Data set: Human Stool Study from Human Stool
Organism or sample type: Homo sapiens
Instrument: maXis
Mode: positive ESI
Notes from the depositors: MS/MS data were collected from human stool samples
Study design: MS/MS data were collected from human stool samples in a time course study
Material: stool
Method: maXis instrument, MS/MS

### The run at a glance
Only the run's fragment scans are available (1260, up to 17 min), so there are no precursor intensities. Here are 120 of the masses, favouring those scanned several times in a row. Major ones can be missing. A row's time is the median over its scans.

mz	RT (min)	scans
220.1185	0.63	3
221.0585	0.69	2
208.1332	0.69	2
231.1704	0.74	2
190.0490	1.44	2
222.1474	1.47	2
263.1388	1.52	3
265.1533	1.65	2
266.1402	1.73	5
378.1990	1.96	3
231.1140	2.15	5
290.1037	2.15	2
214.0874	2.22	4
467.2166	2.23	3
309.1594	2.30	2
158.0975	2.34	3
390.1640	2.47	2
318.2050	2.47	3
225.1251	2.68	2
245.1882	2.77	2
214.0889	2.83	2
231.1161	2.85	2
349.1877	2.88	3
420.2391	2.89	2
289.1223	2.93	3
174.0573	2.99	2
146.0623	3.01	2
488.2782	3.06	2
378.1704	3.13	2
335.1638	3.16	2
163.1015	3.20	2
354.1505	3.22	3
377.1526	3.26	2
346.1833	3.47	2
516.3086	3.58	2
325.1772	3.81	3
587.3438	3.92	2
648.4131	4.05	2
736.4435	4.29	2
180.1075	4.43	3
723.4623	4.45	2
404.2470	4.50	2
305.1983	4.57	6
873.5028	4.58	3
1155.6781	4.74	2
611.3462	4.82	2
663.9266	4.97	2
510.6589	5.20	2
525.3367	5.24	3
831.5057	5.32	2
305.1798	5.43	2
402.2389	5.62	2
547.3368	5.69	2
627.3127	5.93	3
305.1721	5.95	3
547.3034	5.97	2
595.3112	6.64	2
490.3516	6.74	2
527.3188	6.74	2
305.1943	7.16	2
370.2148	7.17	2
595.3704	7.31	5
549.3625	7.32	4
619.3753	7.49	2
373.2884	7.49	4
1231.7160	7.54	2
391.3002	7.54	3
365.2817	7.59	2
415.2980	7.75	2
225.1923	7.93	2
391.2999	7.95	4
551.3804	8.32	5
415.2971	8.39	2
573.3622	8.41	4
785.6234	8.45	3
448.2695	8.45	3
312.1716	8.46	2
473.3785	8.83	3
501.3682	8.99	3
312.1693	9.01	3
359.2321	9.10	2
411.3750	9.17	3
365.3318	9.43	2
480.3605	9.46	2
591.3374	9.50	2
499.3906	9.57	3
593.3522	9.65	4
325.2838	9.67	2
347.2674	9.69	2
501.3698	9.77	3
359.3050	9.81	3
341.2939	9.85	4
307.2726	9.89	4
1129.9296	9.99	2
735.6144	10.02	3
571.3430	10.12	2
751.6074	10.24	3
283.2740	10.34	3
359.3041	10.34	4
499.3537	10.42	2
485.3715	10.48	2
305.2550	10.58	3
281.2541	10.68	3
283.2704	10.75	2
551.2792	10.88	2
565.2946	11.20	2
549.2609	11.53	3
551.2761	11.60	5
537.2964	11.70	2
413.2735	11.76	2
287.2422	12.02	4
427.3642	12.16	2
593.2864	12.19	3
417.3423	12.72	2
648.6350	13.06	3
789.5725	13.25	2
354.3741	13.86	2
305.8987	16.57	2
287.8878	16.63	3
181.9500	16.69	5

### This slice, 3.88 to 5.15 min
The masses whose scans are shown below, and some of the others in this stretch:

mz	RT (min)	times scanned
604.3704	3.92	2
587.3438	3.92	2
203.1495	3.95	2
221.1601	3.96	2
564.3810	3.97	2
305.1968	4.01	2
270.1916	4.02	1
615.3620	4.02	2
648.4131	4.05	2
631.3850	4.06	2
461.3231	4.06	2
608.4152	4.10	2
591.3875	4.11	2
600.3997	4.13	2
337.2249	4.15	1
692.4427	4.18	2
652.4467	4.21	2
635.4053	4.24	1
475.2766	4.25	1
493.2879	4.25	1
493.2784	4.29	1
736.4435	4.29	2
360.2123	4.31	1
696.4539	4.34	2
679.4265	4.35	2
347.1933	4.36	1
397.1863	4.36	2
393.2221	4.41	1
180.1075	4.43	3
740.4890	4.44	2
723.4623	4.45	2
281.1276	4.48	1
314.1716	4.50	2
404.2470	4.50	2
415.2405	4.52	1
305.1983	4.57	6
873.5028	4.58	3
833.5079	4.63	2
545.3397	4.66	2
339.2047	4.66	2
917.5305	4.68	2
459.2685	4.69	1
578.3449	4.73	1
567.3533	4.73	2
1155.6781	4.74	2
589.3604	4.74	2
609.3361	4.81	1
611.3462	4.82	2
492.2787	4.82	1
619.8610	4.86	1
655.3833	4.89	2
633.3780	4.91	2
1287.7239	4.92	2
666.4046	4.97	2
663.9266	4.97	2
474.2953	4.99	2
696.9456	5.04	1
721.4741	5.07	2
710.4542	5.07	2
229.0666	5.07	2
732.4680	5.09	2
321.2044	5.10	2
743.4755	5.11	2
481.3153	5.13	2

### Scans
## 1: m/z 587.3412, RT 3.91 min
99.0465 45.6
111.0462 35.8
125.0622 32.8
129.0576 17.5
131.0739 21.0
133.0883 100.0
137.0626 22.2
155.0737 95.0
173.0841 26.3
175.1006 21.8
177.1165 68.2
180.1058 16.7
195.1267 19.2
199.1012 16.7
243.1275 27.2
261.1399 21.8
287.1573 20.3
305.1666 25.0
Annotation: Likely formula C26H46N6O9 ([M+H]+, ion C26H47N6O9+). Confidence 0.83. Class: Carboxylic acids and derivatives. This scan alone may not settle the call.
Assigned peaks:
  305.1666 C20H21N2O+
  261.1399 C18H17N2+
  243.1275 C6H19N4O6+

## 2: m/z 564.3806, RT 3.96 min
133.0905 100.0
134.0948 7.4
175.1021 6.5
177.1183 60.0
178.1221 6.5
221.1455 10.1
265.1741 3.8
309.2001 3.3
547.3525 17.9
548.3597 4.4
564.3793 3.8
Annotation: Tentative formulas, best first: C31H54N3O4S+, score 0.11. Precursor loses NH3 to 547.3525.

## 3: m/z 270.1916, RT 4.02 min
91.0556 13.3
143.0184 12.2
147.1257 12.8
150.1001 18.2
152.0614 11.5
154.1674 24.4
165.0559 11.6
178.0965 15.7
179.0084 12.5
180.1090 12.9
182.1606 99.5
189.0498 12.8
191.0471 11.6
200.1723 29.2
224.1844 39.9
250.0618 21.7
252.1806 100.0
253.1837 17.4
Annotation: Precursor loses H2O to 252.1806, CH2O2 to 224.1844. Low-mass fragments fit 147.1257 C5H15N4O+.

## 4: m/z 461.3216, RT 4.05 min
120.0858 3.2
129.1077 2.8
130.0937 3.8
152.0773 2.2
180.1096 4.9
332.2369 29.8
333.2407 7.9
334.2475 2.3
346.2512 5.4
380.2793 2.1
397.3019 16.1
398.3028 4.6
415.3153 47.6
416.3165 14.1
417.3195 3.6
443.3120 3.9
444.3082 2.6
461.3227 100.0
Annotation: Tentative formulas, best first: C23H45N2O7+, score 0.52. Top candidate: [M+H]+ of C23H44N2O7. If C23H45N2O7+: peaks explained: 443.3120 C23H43N2O6+, 415.3153 C22H43N2O5+, 397.3019 C22H41N2O4+, 380.2793 C22H38NO4+. Precursor loses CH2O2 to 415.3153.

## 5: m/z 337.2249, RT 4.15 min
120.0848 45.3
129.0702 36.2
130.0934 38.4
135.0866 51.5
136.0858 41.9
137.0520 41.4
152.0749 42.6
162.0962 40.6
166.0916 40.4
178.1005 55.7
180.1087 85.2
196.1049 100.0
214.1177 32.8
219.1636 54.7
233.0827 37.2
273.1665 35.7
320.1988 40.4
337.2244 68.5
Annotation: Precursor loses NH3 to 320.1988.

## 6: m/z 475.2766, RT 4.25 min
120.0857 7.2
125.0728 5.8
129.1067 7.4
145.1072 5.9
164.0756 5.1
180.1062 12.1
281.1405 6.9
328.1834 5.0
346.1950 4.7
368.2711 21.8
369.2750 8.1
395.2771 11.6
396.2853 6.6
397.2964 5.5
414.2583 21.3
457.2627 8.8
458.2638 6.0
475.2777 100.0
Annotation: Precursor loses H2O to 457.2627. Low-mass fragments fit 125.0728 C6H9N2O+.

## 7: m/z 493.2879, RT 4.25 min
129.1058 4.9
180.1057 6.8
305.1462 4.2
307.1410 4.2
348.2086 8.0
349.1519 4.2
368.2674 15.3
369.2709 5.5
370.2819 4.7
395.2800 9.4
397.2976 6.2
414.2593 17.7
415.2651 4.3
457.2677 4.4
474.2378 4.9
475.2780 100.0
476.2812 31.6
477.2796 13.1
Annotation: Tentative formulas, best first: C21H41N4O9+, score 0.12. Precursor loses H2O to 475.2780.

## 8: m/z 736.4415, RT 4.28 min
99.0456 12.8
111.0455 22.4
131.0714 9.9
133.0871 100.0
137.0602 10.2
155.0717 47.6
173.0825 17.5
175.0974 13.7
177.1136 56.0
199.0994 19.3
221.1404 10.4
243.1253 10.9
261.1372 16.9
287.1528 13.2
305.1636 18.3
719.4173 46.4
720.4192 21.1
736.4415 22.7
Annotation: Ion formula probably C32H66NO17+. Confidence 0.56.
Assigned peaks:
  736.4415 C32H66NO17+ precursor
  221.1404 C10H21O5+
  177.1136 C8H17O4+
  175.0974 C8H15O4+
  173.0825 C8H13O4+
  155.0717 C8H11O3+
  137.0602 C8H9O2+
  133.0871 C6H13O3+
  131.0714 C6H11O3+
  111.0455 C6H7O2+
  99.0456 C5H7O2+

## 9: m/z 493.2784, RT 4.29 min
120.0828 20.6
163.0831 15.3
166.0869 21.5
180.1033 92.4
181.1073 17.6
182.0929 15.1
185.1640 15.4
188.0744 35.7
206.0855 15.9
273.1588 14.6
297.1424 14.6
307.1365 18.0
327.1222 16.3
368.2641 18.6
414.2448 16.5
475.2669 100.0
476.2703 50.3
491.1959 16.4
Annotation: Ion formula probably C27H41O8+. This spectrum alone may not be enough to confirm it. Much of the strong signal is not assigned to this ion.

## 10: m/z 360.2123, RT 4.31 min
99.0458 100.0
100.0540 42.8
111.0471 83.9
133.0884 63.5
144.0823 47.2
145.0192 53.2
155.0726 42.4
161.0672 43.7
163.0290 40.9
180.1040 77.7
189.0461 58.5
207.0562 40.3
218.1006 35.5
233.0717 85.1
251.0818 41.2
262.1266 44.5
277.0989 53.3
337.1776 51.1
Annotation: Low-mass fragments fit 99.0458 C5H7O2+.

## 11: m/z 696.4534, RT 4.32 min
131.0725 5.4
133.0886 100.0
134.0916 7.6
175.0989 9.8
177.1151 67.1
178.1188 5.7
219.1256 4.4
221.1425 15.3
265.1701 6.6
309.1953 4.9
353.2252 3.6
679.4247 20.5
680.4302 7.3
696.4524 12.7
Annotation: Tentative formulas, best first: C40H62N3O7+, score 0.09. Precursor loses NH3 to 679.4247.

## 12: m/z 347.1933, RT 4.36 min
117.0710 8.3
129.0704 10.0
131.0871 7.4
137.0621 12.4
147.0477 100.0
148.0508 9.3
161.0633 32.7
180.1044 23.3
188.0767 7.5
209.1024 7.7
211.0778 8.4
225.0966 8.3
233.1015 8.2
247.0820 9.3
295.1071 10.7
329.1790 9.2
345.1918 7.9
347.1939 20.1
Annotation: Precursor ion composition C20H25F2N2O+; no structure assigned.
Assigned peaks:
  329.1790 C20H23F2N2+ (loss of H2O)

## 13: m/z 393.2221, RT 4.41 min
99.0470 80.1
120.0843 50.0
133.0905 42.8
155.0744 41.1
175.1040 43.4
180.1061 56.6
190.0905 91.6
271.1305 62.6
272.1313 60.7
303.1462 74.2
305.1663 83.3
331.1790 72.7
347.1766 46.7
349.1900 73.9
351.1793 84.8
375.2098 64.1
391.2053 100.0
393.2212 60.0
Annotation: Precursor loses H2O to 375.2098.

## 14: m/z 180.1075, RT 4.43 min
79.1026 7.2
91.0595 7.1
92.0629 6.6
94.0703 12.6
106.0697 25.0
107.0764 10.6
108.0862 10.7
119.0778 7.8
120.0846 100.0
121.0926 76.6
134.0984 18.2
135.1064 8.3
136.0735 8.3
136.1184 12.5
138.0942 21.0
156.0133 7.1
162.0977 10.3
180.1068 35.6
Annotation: Precursor loses H2O to 162.0977, CO2 to 136.1184.

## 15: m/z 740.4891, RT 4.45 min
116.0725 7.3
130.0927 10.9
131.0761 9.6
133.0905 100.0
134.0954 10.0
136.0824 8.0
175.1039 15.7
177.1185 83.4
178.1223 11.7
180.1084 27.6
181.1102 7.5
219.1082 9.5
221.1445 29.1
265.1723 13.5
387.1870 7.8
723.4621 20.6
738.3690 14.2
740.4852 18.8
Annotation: Precursor loses NH3 to 723.4621. Low-mass fragments fit 116.0725 C5H10NO2+.

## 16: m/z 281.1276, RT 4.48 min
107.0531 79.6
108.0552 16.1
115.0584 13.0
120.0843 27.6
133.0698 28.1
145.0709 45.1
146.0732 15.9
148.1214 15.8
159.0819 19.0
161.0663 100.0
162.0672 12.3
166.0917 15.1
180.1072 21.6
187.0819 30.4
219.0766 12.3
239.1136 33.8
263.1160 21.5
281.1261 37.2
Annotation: Ion formula probably C17H17N2O2+. Much of the strong signal is not assigned to this ion.

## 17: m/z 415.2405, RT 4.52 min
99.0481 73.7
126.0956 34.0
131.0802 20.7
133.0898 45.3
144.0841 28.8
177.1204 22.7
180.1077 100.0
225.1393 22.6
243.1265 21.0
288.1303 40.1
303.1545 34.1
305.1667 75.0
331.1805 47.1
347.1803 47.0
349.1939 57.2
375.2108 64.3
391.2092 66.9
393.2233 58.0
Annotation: Precursor loses C5H8 to 347.1803. Low-mass fragments fit 131.0802 C5H11N2O2+.

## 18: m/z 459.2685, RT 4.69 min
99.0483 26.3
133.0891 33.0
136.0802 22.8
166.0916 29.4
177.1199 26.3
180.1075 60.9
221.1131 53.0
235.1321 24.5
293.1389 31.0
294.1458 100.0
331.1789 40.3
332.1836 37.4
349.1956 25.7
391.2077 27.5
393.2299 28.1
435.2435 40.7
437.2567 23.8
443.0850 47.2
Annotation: Precursor loses C5H8 to 391.2077.

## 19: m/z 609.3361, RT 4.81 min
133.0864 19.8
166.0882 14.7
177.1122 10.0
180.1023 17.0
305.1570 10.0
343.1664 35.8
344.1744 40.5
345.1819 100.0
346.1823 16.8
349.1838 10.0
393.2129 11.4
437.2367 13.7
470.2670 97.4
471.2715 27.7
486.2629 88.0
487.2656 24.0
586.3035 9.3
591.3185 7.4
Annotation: Ion formula probably C33H45N4O7+. Confidence 0.59.
Assigned peaks:
  591.3185 C33H43N4O6+ (loss of H2O)
  180.1023 C10H14NO2+
  166.0882 C9H12NO2+

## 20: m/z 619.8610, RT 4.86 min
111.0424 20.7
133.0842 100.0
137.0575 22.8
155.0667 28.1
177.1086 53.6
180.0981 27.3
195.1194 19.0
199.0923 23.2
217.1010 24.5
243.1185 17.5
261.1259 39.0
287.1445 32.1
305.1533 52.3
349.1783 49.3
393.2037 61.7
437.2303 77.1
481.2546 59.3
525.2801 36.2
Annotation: Reads as inorganic or metal-containing ion. This scan alone may not settle the call. Confidence 0.63.

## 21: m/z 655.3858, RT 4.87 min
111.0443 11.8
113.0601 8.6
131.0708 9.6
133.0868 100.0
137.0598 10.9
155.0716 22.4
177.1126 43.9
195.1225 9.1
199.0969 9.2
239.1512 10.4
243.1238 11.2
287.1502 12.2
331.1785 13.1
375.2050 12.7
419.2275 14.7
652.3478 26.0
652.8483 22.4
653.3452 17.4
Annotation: Tentative formulas, best first: C38H55O9+, score 0.10.

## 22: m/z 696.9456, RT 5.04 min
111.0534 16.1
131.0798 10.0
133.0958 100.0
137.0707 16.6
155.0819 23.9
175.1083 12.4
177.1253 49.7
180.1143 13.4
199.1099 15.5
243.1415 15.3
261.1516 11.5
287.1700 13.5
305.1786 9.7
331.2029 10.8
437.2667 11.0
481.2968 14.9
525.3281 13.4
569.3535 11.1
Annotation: Low-mass fragments fit 133.0958 C5H13N2O2+, 131.0798 C5H11N2O2+.

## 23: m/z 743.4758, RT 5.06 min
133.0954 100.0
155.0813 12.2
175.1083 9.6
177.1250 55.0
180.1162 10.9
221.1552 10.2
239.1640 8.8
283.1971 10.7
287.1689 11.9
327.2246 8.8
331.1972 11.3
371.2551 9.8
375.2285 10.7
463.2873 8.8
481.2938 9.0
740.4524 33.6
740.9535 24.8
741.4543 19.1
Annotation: Low-mass fragments fit 133.0954 C5H13N2O2+.

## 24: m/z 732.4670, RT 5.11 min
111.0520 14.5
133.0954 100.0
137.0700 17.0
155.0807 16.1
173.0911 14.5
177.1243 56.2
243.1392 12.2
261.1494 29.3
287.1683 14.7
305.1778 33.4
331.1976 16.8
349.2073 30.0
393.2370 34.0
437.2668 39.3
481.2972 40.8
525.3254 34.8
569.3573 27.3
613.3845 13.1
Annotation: Low-mass fragments fit 133.0954 C5H13N2O2+.

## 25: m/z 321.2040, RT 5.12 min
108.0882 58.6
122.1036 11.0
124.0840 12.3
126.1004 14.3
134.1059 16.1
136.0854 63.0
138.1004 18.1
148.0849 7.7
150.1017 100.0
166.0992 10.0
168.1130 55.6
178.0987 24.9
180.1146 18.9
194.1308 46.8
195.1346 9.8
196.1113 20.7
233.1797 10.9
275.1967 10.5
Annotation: Precursor loses CH2O2 to 275.1967.

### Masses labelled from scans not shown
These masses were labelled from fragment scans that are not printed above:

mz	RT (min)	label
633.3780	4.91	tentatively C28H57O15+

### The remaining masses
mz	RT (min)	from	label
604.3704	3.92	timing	probably [M+NH4]+ of the molecule that gives 587.3438 (C26H46N6O9)
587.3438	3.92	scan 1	probably C26H46N6O9 [M+H]+
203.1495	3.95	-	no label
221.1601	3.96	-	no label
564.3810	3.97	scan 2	no label
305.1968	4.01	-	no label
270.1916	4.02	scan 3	no label
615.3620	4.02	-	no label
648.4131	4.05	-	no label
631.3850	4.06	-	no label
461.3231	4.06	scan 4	no label
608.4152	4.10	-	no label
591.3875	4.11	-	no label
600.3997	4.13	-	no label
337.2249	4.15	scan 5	no label
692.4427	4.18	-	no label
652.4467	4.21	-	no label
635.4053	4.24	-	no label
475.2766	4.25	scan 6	no label
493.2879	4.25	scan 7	no label
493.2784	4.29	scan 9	tentatively C27H41O8+ (the spectrum may be mixed)
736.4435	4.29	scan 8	tentatively C32H66NO17+
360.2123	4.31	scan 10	no label
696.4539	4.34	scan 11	no label
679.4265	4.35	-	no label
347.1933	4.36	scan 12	C20H25F2N2O+
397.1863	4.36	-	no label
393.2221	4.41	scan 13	no label
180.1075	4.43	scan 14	no label
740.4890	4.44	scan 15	no label
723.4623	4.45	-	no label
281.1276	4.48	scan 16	tentatively C17H17N2O2+ (the spectrum may be mixed)
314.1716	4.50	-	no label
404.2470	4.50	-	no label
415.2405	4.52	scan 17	no label
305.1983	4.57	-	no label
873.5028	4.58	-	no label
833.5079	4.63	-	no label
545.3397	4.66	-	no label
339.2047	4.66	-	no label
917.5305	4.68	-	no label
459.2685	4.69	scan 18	no label
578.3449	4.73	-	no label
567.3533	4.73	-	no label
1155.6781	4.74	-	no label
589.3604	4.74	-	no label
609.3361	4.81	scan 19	tentatively C33H45N4O7+
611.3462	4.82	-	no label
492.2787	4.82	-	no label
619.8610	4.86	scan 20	probably an inorganic or metal-containing ion
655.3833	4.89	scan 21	no label
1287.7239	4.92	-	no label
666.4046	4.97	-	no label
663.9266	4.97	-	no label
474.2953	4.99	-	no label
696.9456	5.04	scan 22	no label
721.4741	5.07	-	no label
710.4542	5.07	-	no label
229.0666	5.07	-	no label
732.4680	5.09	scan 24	no label
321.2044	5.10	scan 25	no label
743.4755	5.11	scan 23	no label
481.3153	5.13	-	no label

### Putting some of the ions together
- At 3.92 min, 2 masses probably come from one molecule, C26H46N6O9: 587.3438 [M+H]+ and 604.3704 [M+NH4]+.